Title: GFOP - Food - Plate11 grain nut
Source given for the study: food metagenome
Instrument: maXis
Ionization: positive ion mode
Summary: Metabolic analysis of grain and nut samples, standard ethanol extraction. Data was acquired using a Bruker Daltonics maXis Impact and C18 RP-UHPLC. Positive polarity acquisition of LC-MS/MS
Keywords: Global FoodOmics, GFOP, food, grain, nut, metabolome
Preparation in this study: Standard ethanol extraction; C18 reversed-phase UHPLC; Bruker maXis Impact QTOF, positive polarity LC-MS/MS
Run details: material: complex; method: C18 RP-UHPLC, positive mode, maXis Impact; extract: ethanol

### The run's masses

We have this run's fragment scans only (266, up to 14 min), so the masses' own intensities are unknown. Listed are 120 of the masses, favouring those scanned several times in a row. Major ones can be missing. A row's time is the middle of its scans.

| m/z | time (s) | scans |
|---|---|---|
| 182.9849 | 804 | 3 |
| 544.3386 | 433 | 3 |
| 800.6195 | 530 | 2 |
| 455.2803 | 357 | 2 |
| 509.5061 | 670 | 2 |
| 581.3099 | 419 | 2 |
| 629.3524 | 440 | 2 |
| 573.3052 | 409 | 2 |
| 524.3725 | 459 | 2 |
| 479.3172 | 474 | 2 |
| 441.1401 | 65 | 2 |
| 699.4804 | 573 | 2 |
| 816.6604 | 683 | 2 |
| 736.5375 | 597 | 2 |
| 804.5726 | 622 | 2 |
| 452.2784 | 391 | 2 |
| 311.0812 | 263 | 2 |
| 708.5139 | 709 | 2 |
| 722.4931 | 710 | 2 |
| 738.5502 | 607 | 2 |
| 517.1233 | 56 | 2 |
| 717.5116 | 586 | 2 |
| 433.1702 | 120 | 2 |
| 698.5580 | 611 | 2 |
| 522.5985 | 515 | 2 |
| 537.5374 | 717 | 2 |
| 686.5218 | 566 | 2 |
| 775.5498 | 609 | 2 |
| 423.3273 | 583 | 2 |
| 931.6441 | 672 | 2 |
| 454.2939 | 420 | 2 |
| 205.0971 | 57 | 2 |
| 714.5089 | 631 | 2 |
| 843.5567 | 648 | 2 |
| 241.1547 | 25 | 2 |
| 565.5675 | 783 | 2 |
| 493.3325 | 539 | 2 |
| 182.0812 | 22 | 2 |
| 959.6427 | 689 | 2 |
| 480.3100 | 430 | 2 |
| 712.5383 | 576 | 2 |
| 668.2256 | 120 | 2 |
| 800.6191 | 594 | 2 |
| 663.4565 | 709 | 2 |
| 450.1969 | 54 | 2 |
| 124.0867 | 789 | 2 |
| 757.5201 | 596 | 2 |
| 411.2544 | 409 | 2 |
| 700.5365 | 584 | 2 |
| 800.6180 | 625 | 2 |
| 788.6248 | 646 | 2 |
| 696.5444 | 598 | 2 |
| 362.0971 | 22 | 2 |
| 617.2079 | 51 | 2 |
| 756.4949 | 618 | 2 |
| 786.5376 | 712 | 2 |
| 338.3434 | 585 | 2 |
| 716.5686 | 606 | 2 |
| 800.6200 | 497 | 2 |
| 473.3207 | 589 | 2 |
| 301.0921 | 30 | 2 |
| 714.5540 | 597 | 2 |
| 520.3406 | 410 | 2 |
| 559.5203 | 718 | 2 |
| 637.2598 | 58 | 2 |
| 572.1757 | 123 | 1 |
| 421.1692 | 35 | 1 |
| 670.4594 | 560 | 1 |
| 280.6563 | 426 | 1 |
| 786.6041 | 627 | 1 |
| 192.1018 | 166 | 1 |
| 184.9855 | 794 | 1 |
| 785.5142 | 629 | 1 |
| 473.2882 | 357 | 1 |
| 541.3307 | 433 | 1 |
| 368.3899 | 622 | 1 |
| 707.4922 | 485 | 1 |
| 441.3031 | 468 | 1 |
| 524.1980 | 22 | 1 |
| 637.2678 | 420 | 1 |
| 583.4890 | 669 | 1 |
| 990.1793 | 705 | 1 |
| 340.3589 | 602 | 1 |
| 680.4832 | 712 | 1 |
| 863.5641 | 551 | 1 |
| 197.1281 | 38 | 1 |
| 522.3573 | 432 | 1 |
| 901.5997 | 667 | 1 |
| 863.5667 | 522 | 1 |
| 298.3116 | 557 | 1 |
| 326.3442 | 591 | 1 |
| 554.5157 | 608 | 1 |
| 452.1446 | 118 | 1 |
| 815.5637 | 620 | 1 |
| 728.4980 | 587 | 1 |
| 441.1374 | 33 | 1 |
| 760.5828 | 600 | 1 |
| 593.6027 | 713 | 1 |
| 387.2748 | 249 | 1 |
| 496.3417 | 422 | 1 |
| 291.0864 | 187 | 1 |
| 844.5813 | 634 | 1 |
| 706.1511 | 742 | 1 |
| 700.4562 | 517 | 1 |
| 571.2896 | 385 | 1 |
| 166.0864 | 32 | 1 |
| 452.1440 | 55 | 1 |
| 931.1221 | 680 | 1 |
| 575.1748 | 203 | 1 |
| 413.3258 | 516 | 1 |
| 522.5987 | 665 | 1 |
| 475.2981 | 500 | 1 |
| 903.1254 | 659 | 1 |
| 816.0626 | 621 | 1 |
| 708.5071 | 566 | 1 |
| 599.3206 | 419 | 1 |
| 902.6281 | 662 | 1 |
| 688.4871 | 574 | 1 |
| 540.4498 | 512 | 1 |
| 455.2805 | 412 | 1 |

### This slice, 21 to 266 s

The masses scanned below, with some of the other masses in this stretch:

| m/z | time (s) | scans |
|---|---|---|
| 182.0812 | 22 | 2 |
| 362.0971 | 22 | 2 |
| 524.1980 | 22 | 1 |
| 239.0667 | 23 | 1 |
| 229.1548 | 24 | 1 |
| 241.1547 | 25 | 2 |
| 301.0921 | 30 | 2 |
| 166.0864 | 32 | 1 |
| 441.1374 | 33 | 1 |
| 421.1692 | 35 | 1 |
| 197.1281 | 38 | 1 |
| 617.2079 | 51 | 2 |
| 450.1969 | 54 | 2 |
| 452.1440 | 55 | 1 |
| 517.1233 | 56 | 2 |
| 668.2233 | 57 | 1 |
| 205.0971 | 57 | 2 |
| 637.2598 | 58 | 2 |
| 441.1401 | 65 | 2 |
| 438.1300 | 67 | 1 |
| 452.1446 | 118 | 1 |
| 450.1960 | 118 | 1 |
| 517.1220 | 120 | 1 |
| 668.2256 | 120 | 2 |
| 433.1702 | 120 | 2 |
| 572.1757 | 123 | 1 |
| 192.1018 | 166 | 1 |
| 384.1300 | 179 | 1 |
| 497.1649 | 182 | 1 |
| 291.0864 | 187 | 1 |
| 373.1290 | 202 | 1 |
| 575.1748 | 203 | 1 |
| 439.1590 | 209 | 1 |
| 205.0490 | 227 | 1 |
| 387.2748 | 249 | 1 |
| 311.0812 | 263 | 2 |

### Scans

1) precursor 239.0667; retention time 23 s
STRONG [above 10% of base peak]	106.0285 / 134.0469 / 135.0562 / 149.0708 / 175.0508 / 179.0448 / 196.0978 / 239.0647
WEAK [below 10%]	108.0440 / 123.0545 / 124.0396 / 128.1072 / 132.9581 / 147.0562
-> Tentatively 2-(pyridine-3-carbonylamino)butanedioic acid, O=C(O)CC(NC(=O)c1cccnc1)C(=O)O (C10H10N2O5, [M+H]+). Likely class: Carboxylic acids and derivatives.
Chance of each structure for C10H10N2O5 [M+H]+:
- 2-(pyridine-3-carbonylamino)butanedioic acid, O=C(O)CC(NC(=O)c1cccnc1)C(=O)O, p=68%
- none of these, p=32%
Peak assignments:
- 106.0285 C6H4NO+
- 108.0440 C6H6NO+
- 123.0545 C6H7N2O+
- 124.0396 C6H6NO2+
- 134.0469 C7H6N2O+•
- 135.0562 C7H7N2O+
- 147.0562 C8H7N2O+
- 149.0708 C8H9N2O+
- 175.0508 C9H7N2O2+
- 179.0448 C8H7N2O3+
- 239.0647 C10H11N2O5+ precursor

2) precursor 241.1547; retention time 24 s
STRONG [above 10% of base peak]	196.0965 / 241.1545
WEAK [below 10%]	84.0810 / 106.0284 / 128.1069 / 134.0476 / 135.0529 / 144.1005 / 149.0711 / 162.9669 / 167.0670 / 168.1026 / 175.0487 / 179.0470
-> The ion is C12H21N2O3+. This scan alone may not settle the call.

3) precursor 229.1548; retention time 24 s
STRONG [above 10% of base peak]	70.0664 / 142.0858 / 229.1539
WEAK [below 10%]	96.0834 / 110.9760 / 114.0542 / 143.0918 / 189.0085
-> Best ion formula, uncertain: C11H21N2O3+. This spectrum alone may not be enough to confirm it.
Peak assignments:
- 114.0542 C5H8NO2+
- 142.0858 C7H12NO2+
- 229.1539 C11H21N2O3+ precursor

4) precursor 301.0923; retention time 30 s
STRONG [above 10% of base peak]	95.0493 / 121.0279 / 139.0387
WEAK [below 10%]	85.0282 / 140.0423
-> Ion C13H17O8+, likely [M+H]+ of C13H16O8; structure open. Likely class: Organooxygen compounds.
Chance of each structure for C13H16O8 [M+H]+:
- Benzoic acid + 1O, O-Hex, O=C(O)c1ccc(OC2OC(CO)C(O)C(O)C2O)cc1, p=10%
- 1-(4-Hydroxybenzoyl)glucose, O=C(OC1OC(CO)C(O)C(O)C1O)c1ccc(O)cc1, p=9%
- none of these, p=81%
Peak assignments:
- 95.0493 C6H7O+
- 121.0279 C7H5O2+
- 139.0387 C7H7O3+

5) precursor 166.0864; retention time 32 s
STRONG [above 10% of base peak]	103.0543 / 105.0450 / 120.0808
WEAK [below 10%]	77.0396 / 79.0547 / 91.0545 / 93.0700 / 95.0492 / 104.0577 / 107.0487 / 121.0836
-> C9H11NO2, seen as [M+H]+. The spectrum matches Phenylalanine, NC(Cc1ccccc1)C(=O)O (MSI level 2). Regioisomers cannot be ruled out by MS2. Class: Organic acids and derivatives > Carboxylic acids and derivatives.
Peak assignments:
- 79.0547 C6H7+ (*c1ccccc1)
- 91.0545 C7H7+ benzyl/tropylium
- 93.0700 C7H9+ (*Cc1ccccc1)
- 95.0492 C6H7O+
- 103.0543 C8H7+
- 120.0808 C8H10N+ phenylalanine immonium

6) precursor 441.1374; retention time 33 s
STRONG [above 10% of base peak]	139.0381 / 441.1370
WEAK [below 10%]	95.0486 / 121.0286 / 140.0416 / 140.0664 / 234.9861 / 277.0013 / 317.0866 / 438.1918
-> No annotation.

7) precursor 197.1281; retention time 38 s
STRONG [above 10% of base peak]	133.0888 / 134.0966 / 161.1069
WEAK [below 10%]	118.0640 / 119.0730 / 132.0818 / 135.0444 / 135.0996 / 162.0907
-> Ion C10H17N2O2+, likely [M+H]+ of C10H16N2O2; structure open.
Peak assignments:
- 118.0640 C8H8N+
- 132.0818 C9H10N+
- 134.0966 C9H12N+
- 161.1069 C10H13N2+
- 162.0907 C10H12NO+

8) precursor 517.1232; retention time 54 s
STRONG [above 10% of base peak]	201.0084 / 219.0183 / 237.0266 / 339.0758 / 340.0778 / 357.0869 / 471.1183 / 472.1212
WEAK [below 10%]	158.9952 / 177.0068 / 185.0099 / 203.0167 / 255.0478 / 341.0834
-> Tentative formulas, best first: C23H25N4O6S2+, score 0.21. Losses from the precursor: CH2O2 to 471.1183.

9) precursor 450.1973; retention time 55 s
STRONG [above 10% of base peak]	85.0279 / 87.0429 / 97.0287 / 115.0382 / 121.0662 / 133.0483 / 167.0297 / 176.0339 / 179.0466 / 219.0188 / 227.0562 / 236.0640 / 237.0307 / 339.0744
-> The ion is C19H32NO11+.
Peak assignments:
- 85.0279 C4H5O2+
- 87.0429 C4H7O2+
- 97.0287 C5H5O2+
- 115.0382 C5H7O3+
- 176.0339 C9H6NO3+
- 227.0562 C10H11O6+

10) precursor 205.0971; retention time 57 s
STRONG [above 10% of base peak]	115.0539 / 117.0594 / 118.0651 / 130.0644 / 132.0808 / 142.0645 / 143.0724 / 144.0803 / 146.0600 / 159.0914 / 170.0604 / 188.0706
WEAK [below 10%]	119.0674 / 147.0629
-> [M+H]+, C11H12N2O2, NC(Cc1c[nH]c2ccccc12)C(=O)O, Tryptophan [level 2].
Peak assignments:
- 115.0539 C9H7+
- 118.0651 C8H8N+ (*c1c[nH]c2ccccc12)
- 130.0644 C9H8N+ indolylmethyl (quinolinium)
- 132.0808 C9H10N+ (*Cc1c[nH]c2ccccc12)
- 142.0645 C10H8N+
- 143.0724 C10H9N+•
- 144.0803 C10H10N+
- 146.0600 C9H8NO+
- 159.0914 C10H11N2+ tryptophan immonium
- 170.0604 C11H8NO+
- 188.0706 C11H10NO2+

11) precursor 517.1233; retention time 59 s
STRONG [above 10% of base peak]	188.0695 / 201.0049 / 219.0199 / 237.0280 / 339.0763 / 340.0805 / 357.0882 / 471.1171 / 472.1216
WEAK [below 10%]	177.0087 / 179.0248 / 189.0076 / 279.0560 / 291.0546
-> Tentative formulas, best first: C23H25N4O6S2+, score 0.20; C31H21N2O4S+, score 0.13. Losses from the precursor: CH2O2 to 471.1171.

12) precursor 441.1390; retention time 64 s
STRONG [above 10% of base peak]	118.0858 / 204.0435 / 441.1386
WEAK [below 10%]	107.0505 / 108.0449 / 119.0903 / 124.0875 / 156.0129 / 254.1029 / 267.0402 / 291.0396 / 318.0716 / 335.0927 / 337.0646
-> By mass alone: 118.0858 C5H12NO2+, 108.0449 C6H6NO+.

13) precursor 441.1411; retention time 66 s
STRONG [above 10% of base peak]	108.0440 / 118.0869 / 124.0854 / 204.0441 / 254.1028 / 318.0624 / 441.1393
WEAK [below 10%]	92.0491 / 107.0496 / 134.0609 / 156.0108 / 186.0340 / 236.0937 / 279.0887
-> Tentative formulas, best first: C17H27N2NaO8P+, score 0.12. Losses from the precursor: C6H10O5 to 279.0887. By mass alone: 118.0869 C5H12NO2+, 107.0496 C7H7O+, 92.0491 C6H6N+.

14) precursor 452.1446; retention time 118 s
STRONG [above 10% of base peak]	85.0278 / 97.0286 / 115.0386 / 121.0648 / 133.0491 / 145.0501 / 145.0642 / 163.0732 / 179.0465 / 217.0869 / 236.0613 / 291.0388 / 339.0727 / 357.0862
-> By mass alone: 115.0386 C5H7O3+.

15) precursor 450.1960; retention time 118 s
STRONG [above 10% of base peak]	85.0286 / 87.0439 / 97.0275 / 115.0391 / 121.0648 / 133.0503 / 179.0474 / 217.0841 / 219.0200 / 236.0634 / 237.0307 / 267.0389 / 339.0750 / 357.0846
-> Tentatively osmanthuside H, OCC1(O)COC(OCC2OC(OCCc3ccc(O)cc3)C(O)C(O)C2O)C1O or a related isomer (C19H28O11, [M+NH4]+).
Peak assignments:
- 85.0286 C4H5O2+
- 87.0439 C4H7O2+
- 97.0275 C5H5O2+
- 115.0391 C5H7O3+
- 121.0648 C8H9O+
- 133.0503 C5H9O4+

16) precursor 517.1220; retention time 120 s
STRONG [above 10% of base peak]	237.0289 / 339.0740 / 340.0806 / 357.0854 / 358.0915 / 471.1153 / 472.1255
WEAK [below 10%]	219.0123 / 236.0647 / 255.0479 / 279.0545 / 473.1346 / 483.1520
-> Tentative formulas, best first: C23H25N4O6S2+, score 0.14. Losses from the precursor: CH2O2 to 471.1153.

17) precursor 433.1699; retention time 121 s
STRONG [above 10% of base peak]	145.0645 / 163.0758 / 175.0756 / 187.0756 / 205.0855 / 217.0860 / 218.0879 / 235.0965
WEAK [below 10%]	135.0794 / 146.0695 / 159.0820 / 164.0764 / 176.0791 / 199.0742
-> Comes out with scan 15, and together they fit one molecule, C19H28O11, as [M+NH4]+ there and [M+H]+ here. So this ion is probably C19H29O11+.
Peak assignments:
- 135.0794 C9H11O+
- 145.0645 C10H9O+
- 163.0758 C10H11O2+
- 175.0756 C11H11O2+
- 187.0756 C12H11O2+
- 199.0742 C13H11O2+
- 205.0855 C12H13O3+
- 217.0860 C13H13O3+
- 235.0965 C13H15O4+

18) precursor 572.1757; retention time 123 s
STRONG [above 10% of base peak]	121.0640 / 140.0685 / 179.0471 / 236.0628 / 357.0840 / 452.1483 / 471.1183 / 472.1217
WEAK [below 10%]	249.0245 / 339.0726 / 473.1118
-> Tentative formulas, best first: C26H31NNaO12+, score 0.41.

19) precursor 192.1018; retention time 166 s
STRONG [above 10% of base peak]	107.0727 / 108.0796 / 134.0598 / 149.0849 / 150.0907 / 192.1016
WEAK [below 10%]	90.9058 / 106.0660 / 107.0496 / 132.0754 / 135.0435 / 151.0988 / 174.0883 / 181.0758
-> The ion is C11H14NO2+. Likely class: Pyridines and derivatives.
Peak assignments:
- 106.0660 C7H8N+
- 107.0496 C7H7O+
- 107.0727 C7H9N+•
- 108.0796 C7H10N+
- 134.0598 C8H8NO+
- 135.0435 C8H7O2+
- 150.0907 C9H12NO+
- 192.1016 C11H14NO2+ precursor

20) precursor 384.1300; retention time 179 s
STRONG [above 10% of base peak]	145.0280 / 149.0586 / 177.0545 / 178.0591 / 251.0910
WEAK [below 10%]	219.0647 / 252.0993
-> Best ion formula, uncertain: C17H22NO9+.
Peak assignments:
- 145.0280 C9H5O2+
- 149.0586 C9H9O2+
- 177.0545 C10H9O3+
- 219.0647 C12H11O4+
- 251.0910 C13H15O5+

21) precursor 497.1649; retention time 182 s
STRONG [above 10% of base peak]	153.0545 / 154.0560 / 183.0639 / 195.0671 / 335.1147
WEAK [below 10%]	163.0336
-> Best ion formula, uncertain: C23H29O12+.
Peak assignments:
- 153.0545 C8H9O3+
- 183.0639 C9H11O4+
- 335.1147 C17H19O7+

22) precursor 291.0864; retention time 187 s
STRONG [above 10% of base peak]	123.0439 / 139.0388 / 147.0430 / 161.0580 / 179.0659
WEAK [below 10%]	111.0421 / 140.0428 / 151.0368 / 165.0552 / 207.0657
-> epicatechin, C15H14O6, [M+H]+, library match (level 2). SMILES c1(O)ccc(C2Oc3cc(O)cc(O)c3CC2O)cc1O Ambiguous: 3`,4,4`,5,7-Pentahydroxyflavan (Oc1cc(O)c2c(c1)OC(c1ccc(O)c(O)c1)CC2O) fits too.
Peak assignments:
- 123.0439 C7H7O2+
- 139.0388 C7H7O3+
- 147.0430 C9H7O2+
- 165.0552 C9H9O3+
- 207.0657 C11H11O4+

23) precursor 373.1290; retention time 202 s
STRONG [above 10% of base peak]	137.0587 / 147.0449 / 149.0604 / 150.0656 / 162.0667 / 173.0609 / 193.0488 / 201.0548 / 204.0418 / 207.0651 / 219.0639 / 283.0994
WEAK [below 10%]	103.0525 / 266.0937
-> Best ion formula, uncertain: C20H21O7+.
Chance of each structure for C20H20O7 [M+H]+:
- COc1cc(C2OC(=O)C3C(c4ccc(O)c(OC)c4)OCC23)ccc1O, p=15%
- none of these, p=85%
Peak assignments:
- 137.0587 C8H9O2+
- 147.0449 C9H7O2+
- 149.0604 C9H9O2+
- 162.0667 C10H10O2+•
- 173.0609 C11H9O2+
- 193.0488 C10H9O4+
- 201.0548 C12H9O3+
- 204.0418 C11H8O4+•
- 207.0651 C11H11O4+
- 219.0639 C12H11O4+

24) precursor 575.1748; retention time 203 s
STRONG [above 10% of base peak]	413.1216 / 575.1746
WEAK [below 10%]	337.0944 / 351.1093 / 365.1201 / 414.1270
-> Best ion formula, uncertain: C26H32NaO13+.
Peak assignments:
- 351.1093 C17H19O8+
- 365.1201 C16H22NaO8+
- 413.1216 C20H22NaO8+
- 575.1746 C26H32NaO13+ precursor

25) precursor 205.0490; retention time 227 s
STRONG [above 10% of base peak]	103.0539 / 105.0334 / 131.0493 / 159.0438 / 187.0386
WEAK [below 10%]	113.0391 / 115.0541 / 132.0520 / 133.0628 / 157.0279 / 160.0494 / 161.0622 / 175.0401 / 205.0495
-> Ion C11H9O4+, likely [M+H]+ of C11H8O4; structure open.
Chance of each structure for C11H8O4 [M+H]+:
- 2-(2-oxochromen-8-yl)acetic acid, O=C(O)Cc1cccc2ccc(=O)oc12, p=18%
- 2-(1-oxoisochromen-3-yl)acetic acid, O=C(O)Cc1cc2ccccc2c(=O)o1, p=4%
- Spirodilactone, O=C1CCC2(O1)OC(=O)c1ccccc12, p=3%
- none of these, p=75%
Peak assignments:
- 103.0539 C8H7+
- 105.0334 C7H5O+
- 113.0391 C9H5+
- 115.0541 C9H7+
- 131.0493 C9H7O+
- 159.0438 C10H7O2+
- 175.0401 C10H7O3+
- 187.0386 C11H7O3+
- 205.0495 C11H9O4+ precursor

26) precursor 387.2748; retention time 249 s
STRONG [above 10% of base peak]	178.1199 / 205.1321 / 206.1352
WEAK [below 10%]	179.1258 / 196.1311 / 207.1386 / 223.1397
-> The ion is C20H36N4NaO2+.
Peak assignments:
- 178.1199 C9H17NNaO+

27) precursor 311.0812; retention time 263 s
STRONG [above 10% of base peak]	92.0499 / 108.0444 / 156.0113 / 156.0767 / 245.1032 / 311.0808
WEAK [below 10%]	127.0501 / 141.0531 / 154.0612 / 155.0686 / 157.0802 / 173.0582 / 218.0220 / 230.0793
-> Likely Sulfadimethoxine, COc1cc(NS(=O)(=O)c2ccc(N)cc2)nc(OC)n1 (C12H14N4O4S, [M+H]+).
Chance of each structure for C12H14N4O4S [M+H]+:
- Sulfadimethoxine, COc1cc(NS(=O)(=O)c2ccc(N)cc2)nc(OC)n1, p=79%
- sulphamoprine, COc1cc(OC)nc(NS(=O)(=O)c2ccc(N)cc2)n1, p=9%
- Sulfadoxine, COc1ncnc(NS(=O)(=O)c2ccc(N)cc2)c1OC, p=5%
- none of these, p=7%
Peak assignments:
- 92.0499 C6H6N+ (*c1ccc(N)cc1)
- 108.0444 C6H6NO+
- 154.0612 C6H8N3O2+ (*Nc1cc(OC)nc(OC)n1)
- 156.0113 C6H6NO2S+ (*S(=O)(=O)c1ccc(N)cc1)
- 156.0767 C6H10N3O2+ (*Nc1cc(OC)nc(OC)n1)
- 218.0220 C6H8N3O4S+ (*S(=O)(=O)Nc1cc(OC)nc(OC)n1)
- 245.1032 C12H13N4O2+
- 311.0808 C12H15N4O4S+ precursor

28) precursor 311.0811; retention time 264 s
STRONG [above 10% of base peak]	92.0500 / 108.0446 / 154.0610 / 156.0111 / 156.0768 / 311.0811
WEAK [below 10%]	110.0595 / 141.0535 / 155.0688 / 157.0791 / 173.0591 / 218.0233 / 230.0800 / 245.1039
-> Likely Sulfadimethoxine, COc1cc(NS(=O)(=O)c2ccc(N)cc2)nc(OC)n1 (C12H14N4O4S, [M+H]+).
Chance of each structure for C12H14N4O4S [M+H]+:
- Sulfadimethoxine, COc1cc(NS(=O)(=O)c2ccc(N)cc2)nc(OC)n1, p=79%
- sulphamoprine, COc1cc(OC)nc(NS(=O)(=O)c2ccc(N)cc2)n1, p=9%
- Sulfadoxine, COc1ncnc(NS(=O)(=O)c2ccc(N)cc2)c1OC, p=5%
- none of these, p=7%
Peak assignments:
- 92.0500 C6H6N+ (*c1ccc(N)cc1)
- 108.0446 C6H6NO+
- 154.0610 C6H8N3O2+ (*Nc1cc(OC)nc(OC)n1)
- 156.0111 C6H6NO2S+ (*S(=O)(=O)c1ccc(N)cc1)
- 156.0768 C6H10N3O2+ (*Nc1cc(OC)nc(OC)n1)
- 218.0233 C6H8N3O4S+ (*S(=O)(=O)Nc1cc(OC)nc(OC)n1)
- 245.1039 C12H13N4O2+
- 311.0811 C12H15N4O4S+ precursor

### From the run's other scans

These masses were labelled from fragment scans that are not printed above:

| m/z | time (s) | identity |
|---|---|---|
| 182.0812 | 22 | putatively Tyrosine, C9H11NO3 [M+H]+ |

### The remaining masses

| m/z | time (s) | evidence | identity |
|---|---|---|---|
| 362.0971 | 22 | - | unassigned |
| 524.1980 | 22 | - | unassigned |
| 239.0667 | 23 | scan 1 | tentatively 2-(pyridine-3-carbonylamino)butanedioic acid, C10H10N2O5 [M+H]+ |
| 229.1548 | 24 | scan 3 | tentatively C11H21N2O3+ |
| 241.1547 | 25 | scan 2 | probably C12H21N2O3+ |
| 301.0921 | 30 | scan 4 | probably C13H16O8 [M+H]+ |
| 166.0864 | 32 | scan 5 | putatively Phenylalanine, C9H11NO2 [M+H]+ |
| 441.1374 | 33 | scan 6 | unassigned |
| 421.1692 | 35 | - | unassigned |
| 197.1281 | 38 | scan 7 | probably C10H16N2O2 [M+H]+ |
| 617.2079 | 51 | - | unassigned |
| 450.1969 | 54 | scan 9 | C19H32NO11+ |
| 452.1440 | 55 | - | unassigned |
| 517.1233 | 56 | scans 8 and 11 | unassigned |
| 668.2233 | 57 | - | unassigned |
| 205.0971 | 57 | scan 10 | putatively Tryptophan, C11H12N2O2 [M+H]+ |
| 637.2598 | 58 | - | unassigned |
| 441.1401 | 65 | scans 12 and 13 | unassigned |
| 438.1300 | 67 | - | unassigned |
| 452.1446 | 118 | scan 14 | unassigned |
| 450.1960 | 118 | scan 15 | tentatively osmanthuside H or an isomer, C19H28O11 [M+NH4]+ |
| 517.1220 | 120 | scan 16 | unassigned |
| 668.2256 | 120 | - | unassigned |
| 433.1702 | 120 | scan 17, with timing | probably [M+H]+ of the molecule that gives 450.1960 (tentatively osmanthuside H or an isomer) |
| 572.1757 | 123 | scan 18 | unassigned |
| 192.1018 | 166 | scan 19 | C11H14NO2+ |
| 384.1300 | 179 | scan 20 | tentatively C17H22NO9+ |
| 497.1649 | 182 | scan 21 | tentatively C23H29O12+ |
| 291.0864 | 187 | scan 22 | putatively epicatechin or an isomer, C15H14O6 [M+H]+ |
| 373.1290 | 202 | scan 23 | tentatively C20H21O7+ |
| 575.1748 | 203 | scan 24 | tentatively C26H32NaO13+ |
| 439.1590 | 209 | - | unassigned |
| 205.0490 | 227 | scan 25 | probably C11H8O4 [M+H]+ |
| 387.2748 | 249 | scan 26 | C20H36N4NaO2+ |
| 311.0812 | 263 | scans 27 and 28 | likely Sulfadimethoxine, C12H14N4O4S [M+H]+, often an added standard |

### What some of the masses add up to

- At 118 s, 2 masses probably come from one molecule, tentatively osmanthuside H or an isomer (C19H28O11): 450.1960 [M+NH4]+ and 433.1702 [M+H]+.